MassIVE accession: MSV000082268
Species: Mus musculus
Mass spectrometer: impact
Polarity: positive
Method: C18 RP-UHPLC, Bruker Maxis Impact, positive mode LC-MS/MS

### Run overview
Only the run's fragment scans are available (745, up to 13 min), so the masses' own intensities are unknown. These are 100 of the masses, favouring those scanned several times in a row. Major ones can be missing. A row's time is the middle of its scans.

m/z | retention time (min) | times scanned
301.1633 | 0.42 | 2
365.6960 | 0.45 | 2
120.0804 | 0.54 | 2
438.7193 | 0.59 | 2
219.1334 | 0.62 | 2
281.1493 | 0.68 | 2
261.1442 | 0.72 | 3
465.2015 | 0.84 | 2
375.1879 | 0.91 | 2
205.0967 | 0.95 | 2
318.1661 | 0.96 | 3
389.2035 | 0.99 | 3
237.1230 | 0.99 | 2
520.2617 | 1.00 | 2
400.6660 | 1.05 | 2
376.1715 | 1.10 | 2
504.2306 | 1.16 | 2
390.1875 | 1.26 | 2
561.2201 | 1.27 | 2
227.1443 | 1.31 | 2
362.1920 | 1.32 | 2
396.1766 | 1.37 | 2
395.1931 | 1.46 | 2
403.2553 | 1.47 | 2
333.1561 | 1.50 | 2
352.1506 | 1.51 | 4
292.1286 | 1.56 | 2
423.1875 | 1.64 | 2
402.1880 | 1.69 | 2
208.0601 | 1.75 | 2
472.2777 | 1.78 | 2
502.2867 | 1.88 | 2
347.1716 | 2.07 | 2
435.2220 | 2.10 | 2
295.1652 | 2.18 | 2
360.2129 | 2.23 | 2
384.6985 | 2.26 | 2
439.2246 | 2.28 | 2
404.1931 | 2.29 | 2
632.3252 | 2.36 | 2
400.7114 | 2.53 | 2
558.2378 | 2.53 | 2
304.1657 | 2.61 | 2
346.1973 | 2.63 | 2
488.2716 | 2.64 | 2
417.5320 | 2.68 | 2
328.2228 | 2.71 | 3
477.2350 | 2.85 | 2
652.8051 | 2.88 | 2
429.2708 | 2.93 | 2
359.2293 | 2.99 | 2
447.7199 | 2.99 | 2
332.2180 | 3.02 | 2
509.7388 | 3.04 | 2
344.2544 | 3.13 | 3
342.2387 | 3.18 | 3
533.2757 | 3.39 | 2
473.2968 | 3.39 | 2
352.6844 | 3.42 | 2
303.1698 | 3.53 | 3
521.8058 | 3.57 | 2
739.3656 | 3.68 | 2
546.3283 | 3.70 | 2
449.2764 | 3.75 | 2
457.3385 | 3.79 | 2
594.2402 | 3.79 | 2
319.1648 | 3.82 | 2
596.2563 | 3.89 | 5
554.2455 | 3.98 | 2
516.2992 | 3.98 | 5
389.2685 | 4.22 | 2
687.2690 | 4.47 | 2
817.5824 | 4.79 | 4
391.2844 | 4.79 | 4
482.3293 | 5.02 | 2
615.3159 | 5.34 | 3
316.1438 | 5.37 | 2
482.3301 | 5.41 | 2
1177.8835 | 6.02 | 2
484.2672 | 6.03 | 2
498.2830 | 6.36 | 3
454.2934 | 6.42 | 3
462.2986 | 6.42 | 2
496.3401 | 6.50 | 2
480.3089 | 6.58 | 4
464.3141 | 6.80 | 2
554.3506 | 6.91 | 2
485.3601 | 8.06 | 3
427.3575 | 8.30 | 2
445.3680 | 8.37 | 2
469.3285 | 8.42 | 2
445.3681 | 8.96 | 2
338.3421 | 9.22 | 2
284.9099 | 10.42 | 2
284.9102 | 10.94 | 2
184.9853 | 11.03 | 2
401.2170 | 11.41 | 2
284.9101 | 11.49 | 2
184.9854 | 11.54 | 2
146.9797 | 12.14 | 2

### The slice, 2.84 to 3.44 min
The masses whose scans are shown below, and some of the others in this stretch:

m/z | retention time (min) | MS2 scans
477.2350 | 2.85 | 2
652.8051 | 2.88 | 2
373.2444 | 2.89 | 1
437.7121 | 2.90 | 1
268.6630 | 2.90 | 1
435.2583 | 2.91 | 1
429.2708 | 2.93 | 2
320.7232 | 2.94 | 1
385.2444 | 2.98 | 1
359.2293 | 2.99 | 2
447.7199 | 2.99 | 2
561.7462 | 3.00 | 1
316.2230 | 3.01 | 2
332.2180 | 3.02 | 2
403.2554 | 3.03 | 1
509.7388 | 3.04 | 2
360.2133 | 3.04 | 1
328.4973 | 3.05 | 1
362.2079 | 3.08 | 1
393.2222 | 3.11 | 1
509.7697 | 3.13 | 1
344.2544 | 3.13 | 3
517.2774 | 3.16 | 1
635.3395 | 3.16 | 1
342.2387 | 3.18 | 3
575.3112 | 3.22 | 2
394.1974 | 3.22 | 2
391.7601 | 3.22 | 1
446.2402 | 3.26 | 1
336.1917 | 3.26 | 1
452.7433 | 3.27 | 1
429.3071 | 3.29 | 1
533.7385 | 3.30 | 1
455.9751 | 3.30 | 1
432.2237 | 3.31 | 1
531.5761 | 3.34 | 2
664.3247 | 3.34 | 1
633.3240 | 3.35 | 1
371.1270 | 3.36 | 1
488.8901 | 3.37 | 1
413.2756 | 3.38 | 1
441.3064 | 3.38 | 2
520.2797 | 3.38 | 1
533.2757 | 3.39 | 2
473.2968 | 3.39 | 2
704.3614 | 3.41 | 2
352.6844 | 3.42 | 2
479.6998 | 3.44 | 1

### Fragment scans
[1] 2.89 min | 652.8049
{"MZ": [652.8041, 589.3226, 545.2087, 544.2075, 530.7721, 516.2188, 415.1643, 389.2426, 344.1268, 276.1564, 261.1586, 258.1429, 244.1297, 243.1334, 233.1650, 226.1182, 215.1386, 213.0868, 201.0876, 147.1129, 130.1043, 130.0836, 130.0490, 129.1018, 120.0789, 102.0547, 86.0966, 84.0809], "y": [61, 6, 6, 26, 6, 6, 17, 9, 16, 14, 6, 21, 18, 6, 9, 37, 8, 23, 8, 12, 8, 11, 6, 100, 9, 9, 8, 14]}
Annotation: Low-mass fragments fit 147.1129 C6H15N2O2+, 130.0490 C5H8NO3+, 129.1018 C6H13N2O+, 102.0547 C4H8NO2+, 86.0966 C5H12N+, 84.0809 C5H10N+. No confident formula. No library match.

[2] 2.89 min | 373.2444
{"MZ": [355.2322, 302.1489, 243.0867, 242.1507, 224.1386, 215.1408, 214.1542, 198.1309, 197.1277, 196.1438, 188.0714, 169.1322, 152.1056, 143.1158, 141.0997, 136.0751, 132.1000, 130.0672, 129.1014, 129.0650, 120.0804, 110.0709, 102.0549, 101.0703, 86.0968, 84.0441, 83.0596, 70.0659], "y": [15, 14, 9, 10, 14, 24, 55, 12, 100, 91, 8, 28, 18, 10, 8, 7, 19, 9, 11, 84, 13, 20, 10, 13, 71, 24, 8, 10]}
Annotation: C17H33N4O5+; most likely C17H32N4O5 as [M+H]+. No structure assigned.
Peak assignments:
70.0659: C4H8N+
83.0596: C4H7N2+
84.0441: C4H6NO+
86.0968: C5H12N+
101.0703: C4H9N2O+
102.0549: C4H8NO2+
110.0709: C5H8N3+
129.0650: C5H9N2O2+
129.1014: C6H13N2O+
136.0751: C8H10NO+
169.1322: C9H17N2O+
196.1438: C10H18N3O+ (C7H15NO4 lost)
197.1277: C10H17N2O2+ (C7H16N2O3 lost)
214.1542: C10H20N3O2+ (C7H13NO3 lost)
224.1386: C11H18N3O2+ (C6H15NO3 lost)
355.2322: C17H31N4O4+ (H2O lost)
Ranked candidates for C17H32N4O5 [M+H]+:
Gln-Ile-Leu, CCC(C)C(NC(=O)C(N)CCC(N)=O)C(=O)NC(CC(C)C)C(=O)O 0.13
Gln-Leu-Leu, CC(C)CC(NC(=O)C(CC(C)C)NC(=O)C(N)CCC(N)=O)C(=O)O 0.12
Gln-Leu-Ile, CCC(C)C(NC(=O)C(CC(C)C)NC(=O)C(N)CCC(N)=O)C(=O)O 0.08
Gln-Ile-Ile, CCC(C)C(NC(=O)C(NC(=O)C(N)CCC(N)=O)C(C)CC)C(=O)O 0.06
other 0.61

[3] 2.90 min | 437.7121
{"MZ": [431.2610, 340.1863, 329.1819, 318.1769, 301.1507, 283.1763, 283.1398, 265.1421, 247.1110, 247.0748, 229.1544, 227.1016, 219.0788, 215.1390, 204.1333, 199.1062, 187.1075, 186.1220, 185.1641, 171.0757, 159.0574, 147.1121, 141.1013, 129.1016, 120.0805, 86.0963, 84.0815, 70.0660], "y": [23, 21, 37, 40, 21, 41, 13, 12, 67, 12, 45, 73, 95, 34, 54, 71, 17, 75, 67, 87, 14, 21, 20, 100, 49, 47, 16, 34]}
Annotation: Low-mass fragments fit 171.0757 C7H11N2O3+, 147.1121 C6H15N2O2+, 129.1016 C6H13N2O+, 86.0963 C5H12N+. No confident formula. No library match.

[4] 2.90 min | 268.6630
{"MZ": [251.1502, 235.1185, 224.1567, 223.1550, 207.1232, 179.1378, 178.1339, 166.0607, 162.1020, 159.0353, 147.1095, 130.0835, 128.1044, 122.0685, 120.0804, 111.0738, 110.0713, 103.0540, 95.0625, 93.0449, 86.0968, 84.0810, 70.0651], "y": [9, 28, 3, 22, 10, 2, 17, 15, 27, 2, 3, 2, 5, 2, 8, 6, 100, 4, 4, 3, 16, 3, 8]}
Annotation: No confident formula. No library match.

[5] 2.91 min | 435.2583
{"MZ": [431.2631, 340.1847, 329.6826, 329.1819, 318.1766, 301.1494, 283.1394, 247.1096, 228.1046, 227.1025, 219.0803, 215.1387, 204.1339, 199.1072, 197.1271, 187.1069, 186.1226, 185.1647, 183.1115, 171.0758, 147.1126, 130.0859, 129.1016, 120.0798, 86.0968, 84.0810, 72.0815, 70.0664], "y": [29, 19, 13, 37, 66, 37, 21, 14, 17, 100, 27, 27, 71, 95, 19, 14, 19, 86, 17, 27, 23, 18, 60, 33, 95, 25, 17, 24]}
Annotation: Low-mass fragments fit 171.0758 C7H11N2O3+, 147.1126 C6H15N2O2+, 130.0859 C6H12NO2+, 129.1016 C6H13N2O+, 86.0968 C5H12N+, 84.0810 C5H10N+. No confident formula. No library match.

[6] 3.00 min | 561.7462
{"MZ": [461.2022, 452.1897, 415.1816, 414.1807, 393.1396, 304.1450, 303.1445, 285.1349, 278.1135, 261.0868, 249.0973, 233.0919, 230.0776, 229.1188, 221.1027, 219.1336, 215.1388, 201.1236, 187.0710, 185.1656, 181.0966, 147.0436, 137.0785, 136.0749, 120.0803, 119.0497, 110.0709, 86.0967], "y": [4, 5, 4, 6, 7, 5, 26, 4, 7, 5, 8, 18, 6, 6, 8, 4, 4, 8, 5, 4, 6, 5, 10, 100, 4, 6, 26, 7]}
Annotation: Low-mass fragments fit 110.0709 C5H8N3+, 86.0967 C5H12N+. No confident formula. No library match.

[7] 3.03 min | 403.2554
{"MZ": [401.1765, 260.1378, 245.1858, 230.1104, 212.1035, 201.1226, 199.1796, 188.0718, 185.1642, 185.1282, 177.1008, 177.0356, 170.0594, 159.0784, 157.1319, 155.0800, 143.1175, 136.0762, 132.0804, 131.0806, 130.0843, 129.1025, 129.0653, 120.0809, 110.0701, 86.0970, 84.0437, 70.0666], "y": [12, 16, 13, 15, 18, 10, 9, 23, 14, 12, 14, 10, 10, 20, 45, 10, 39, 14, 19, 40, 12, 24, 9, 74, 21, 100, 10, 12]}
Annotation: C18H35N4O6+; most likely C18H34N4O6 as [M+H]+. No structure assigned.
Peak assignments:
84.0437: C4H6NO+
86.0970: C5H12N+
110.0701: C5H8N3+
129.0653: C5H9N2O2+
129.1025: C6H13N2O+
131.0806: C5H11N2O2+
132.0804: C9H10N+
136.0762: C8H10NO+
143.1175: C7H15N2O+
159.0784: C9H9N3+•
170.0594: C11H8NO+
177.1008: C10H13N2O+
185.1282: C9H17N2O2+
185.1642: C10H21N2O+
199.1796: C11H23N2O+
201.1226: C9H17N2O3+
212.1035: C11H16O4+•
245.1858: C12H25N2O3+ (C6H10N2O3 lost)

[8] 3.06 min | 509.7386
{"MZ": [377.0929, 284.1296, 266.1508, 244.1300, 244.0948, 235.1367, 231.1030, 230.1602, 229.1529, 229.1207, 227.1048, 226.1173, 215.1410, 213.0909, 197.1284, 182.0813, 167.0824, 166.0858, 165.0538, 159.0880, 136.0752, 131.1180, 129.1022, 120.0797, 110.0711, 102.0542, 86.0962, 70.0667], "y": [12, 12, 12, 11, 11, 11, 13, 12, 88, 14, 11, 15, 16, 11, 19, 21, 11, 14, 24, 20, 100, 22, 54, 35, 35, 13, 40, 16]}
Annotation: Low-mass fragments fit 136.0752 C8H10NO+, 131.1180 C6H15N2O+, 129.1022 C6H13N2O+, 110.0711 C5H8N3+, 102.0542 C4H8NO2+, 86.0962 C5H12N+. No confident formula. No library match.

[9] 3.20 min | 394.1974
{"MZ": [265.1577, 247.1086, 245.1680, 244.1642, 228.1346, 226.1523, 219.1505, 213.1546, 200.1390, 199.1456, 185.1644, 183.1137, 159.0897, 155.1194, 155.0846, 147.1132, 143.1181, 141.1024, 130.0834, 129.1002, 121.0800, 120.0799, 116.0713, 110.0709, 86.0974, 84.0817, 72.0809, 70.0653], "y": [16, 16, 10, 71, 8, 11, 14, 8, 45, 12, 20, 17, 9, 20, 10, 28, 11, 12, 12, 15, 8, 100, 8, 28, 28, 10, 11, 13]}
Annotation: Ion formula probably C19H28N3O6+.
Peak assignments:
70.0653: C4H8N+
72.0809: C4H10N+
110.0709: C5H8N3+
141.1024: C7H13N2O+
143.1181: C7H15N2O+
147.1132: C6H15N2O2+
155.0846: C12H11+
185.1644: C10H21N2O+
200.1390: C9H18N3O2+ (C10H10O4 lost)
228.1346: C10H18N3O3+ (C9H10O3 lost)
244.1642: C11H22N3O3+ (C8H6O3 lost)
265.1577: C17H19N3+•
Ranked candidates for C19H27N3O6 [M+H]+:
Asp-Leu-Phe, CC(C)CC(NC(=O)C(N)CC(=O)O)C(=O)NC(Cc1ccccc1)C(=O)O 0.15
Asp-Ile-Phe, CCC(C)C(NC(=O)C(N)CC(=O)O)C(=O)NC(Cc1ccccc1)C(=O)O 0.07
Leu-Asp-Phe, CC(C)CC(N)C(=O)NC(CC(=O)O)C(=O)NC(Cc1ccccc1)C(=O)O 0.03
Leu-Phe-Asp, CC(C)CC(N)C(=O)NC(Cc1ccccc1)C(=O)NC(CC(=O)O)C(=O)O 0.03
Phe-Asp-Leu, CC(C)CC(NC(=O)C(CC(=O)O)NC(=O)C(N)Cc1ccccc1)C(=O)O 0.03
other 0.69

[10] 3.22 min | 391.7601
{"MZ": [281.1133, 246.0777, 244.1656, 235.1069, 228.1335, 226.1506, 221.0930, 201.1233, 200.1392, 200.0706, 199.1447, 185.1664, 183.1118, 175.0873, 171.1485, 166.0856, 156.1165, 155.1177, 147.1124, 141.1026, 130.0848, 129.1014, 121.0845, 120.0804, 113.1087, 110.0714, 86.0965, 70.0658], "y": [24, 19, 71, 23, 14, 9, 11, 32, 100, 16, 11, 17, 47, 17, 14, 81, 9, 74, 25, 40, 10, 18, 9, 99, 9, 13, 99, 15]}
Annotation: Low-mass fragments fit 171.1485 C9H19N2O+, 155.1177 C8H15N2O+, 147.1124 C6H15N2O2+, 86.0965 C5H12N+. No confident formula. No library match.

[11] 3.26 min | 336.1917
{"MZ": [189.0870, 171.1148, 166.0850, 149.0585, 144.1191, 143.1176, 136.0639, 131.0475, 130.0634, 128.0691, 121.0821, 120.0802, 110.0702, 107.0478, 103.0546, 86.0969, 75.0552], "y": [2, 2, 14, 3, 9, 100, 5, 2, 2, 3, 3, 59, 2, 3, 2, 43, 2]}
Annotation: C17H26N3O4+; most likely C17H25N3O4 as [M+H]+. No structure assigned.
Peak assignments:
86.0969: C5H12N+
143.1176: C7H15N2O+ (C10H11NO3 lost)
166.0850: C9H12NO2+ (C8H14N2O2 lost)
Ranked candidates for C17H25N3O4 [M+H]+:
Gly-Ile-Phe, CCC(C)C(NC(=O)CN)C(=O)NC(Cc1ccccc1)C(=O)O 0.22
Gly-Leu-Phe, CC(C)CC(NC(=O)CN)C(=O)NC(Cc1ccccc1)C(=O)O 0.19
other 0.59

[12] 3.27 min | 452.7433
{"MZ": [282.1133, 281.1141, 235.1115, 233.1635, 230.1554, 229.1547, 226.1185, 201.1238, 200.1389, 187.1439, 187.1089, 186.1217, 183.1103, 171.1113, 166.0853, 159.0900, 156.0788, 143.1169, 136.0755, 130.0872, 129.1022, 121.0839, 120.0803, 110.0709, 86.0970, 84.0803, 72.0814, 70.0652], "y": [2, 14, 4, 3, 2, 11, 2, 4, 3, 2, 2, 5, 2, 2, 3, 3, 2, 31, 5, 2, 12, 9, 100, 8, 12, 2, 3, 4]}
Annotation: Low-mass fragments fit 136.0755 C8H10NO+, 129.1022 C6H13N2O+, 110.0709 C5H8N3+. No confident formula. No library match.

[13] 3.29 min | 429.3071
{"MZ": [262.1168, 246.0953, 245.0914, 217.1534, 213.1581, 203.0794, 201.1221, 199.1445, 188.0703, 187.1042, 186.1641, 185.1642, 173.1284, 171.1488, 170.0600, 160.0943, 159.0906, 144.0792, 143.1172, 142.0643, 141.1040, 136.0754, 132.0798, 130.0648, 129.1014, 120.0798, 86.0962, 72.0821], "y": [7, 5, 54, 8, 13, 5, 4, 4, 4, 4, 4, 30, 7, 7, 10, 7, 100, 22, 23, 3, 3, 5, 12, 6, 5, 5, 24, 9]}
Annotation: C21H41N4O5+; most likely C21H40N4O5 as [M+H]+. No structure assigned.
Peak assignments:
86.0962: C5H12N+
129.1014: C6H13N2O+
130.0648: C9H8N+
132.0798: C9H10N+
136.0754: C8H10NO+
143.1172: C7H15N2O+
159.0906: C10H11N2+
170.0600: C11H8NO+
171.1488: C9H19N2O+
173.1284: C8H17N2O2+
185.1642: C10H21N2O+
199.1445: C10H19N2O2+
217.1534: C10H21N2O3+

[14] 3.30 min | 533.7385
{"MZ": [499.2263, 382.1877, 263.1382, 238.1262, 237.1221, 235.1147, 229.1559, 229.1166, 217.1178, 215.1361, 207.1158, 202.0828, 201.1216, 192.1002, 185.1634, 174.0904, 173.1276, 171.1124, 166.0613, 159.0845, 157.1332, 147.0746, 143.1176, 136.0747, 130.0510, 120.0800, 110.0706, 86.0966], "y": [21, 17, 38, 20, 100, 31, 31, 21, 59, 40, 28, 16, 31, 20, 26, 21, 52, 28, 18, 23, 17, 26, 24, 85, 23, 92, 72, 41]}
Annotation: Low-mass fragments fit 171.1124 C8H15N2O2+, 157.1332 C8H17N2O+, 143.1176 C7H15N2O+, 110.0706 C5H8N3+, 86.0966 C5H12N+. No confident formula. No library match.

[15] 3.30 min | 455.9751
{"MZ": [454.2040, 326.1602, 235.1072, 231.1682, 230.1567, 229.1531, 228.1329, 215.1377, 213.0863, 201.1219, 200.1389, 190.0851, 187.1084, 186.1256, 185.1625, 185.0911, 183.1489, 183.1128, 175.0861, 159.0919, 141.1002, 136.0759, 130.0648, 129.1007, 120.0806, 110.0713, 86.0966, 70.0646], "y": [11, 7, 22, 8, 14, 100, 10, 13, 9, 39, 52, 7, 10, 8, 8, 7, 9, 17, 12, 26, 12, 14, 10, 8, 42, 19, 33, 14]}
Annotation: Low-mass fragments fit 159.0919 C10H11N2+, 136.0759 C8H10NO+, 130.0648 C9H8N+, 110.0713 C5H8N3+, 86.0966 C5H12N+, 70.0646 C4H8N+. No confident formula. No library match.

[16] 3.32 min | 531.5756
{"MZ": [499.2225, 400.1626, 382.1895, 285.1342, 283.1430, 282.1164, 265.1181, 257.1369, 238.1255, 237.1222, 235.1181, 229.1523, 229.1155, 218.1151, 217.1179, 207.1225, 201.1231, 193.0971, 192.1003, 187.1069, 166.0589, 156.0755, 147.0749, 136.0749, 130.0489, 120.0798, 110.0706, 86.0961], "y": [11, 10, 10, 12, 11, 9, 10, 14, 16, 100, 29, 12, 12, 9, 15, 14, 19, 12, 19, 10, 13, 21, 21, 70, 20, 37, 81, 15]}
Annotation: Low-mass fragments fit 130.0489 C5H8NO3+, 110.0706 C5H8N3+, 86.0961 C5H12N+. No confident formula. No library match.

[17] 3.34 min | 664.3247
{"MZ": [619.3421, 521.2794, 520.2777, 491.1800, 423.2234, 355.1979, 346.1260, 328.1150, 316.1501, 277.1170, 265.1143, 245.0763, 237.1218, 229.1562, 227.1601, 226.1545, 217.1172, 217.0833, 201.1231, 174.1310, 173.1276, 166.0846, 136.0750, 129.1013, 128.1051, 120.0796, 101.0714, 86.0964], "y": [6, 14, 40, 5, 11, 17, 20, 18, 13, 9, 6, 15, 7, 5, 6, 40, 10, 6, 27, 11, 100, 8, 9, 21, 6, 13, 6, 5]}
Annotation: Low-mass fragments fit 136.0750 C8H10NO+, 86.0964 C5H12N+. No confident formula. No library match.

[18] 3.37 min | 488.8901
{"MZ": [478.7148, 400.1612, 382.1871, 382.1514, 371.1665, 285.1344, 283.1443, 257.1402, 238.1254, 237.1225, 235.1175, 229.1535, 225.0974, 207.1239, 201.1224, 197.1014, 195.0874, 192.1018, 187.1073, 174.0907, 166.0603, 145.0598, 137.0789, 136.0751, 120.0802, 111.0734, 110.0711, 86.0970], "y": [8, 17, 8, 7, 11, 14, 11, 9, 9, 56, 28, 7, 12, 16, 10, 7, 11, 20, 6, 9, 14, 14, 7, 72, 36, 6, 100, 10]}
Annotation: Low-mass fragments fit 145.0598 C5H9N2O3+, 136.0751 C8H10NO+, 110.0711 C5H8N3+. No confident formula. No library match.

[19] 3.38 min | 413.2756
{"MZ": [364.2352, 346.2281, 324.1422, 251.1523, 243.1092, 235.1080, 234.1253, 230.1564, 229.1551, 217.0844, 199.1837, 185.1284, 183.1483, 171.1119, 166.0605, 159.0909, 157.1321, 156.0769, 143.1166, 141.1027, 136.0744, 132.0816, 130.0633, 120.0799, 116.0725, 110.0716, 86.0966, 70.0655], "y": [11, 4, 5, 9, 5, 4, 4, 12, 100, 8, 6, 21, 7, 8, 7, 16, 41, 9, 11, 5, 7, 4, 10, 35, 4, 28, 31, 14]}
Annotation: C20H37N4O5+; most likely C20H36N4O5 as [M+H]+. No structure assigned.

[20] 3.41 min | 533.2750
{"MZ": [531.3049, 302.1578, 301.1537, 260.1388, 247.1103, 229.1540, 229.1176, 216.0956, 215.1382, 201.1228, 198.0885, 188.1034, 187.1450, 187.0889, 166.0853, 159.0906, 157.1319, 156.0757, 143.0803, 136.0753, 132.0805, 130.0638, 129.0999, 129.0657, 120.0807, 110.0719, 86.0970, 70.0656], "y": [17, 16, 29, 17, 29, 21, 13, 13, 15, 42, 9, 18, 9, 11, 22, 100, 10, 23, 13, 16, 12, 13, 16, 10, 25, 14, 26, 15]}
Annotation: Low-mass fragments fit 156.0757 C6H10N3O2+, 136.0753 C8H10NO+, 132.0805 C9H10N+, 129.0657 C5H9N2O2+, 70.0656 C4H8N+. No confident formula. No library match.

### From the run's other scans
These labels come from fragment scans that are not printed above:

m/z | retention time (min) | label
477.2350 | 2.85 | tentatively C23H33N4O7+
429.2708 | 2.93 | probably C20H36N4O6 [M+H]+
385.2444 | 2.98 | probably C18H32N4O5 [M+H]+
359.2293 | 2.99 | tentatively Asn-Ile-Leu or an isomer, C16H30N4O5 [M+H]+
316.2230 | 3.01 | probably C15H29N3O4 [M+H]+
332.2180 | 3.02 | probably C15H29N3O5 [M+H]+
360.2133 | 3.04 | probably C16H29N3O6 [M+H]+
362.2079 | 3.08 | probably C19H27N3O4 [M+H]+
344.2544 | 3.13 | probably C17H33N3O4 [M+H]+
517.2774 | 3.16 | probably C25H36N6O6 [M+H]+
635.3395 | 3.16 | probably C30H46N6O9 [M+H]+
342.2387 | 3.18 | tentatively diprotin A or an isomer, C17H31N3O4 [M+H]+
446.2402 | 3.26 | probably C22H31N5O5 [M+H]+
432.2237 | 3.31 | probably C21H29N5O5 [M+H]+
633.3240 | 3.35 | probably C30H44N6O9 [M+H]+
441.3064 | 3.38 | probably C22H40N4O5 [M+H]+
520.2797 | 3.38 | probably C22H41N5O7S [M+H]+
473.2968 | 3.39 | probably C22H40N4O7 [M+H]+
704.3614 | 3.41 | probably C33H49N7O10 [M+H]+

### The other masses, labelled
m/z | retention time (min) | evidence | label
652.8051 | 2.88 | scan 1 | not assigned
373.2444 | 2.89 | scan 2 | probably C17H32N4O5 [M+H]+
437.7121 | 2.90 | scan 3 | not assigned
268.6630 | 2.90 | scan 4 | not assigned
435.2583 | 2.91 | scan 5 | not assigned
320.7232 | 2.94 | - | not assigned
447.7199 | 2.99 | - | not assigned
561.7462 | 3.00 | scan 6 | not assigned
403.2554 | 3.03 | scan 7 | probably C18H34N4O6 [M+H]+
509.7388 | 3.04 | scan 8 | not assigned
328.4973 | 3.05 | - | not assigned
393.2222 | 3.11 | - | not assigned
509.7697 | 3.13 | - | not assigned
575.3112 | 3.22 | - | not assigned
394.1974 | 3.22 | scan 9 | tentatively C19H28N3O6+
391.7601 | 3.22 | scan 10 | not assigned
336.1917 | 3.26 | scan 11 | probably C17H25N3O4 [M+H]+
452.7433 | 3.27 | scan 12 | not assigned
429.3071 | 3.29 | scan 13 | probably C21H40N4O5 [M+H]+
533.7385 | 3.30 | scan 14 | not assigned
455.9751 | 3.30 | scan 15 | not assigned
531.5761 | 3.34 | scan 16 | not assigned
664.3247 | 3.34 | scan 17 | not assigned
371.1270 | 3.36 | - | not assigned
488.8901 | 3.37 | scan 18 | not assigned
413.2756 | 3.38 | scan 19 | probably C20H36N4O5 [M+H]+
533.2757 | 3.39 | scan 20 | not assigned
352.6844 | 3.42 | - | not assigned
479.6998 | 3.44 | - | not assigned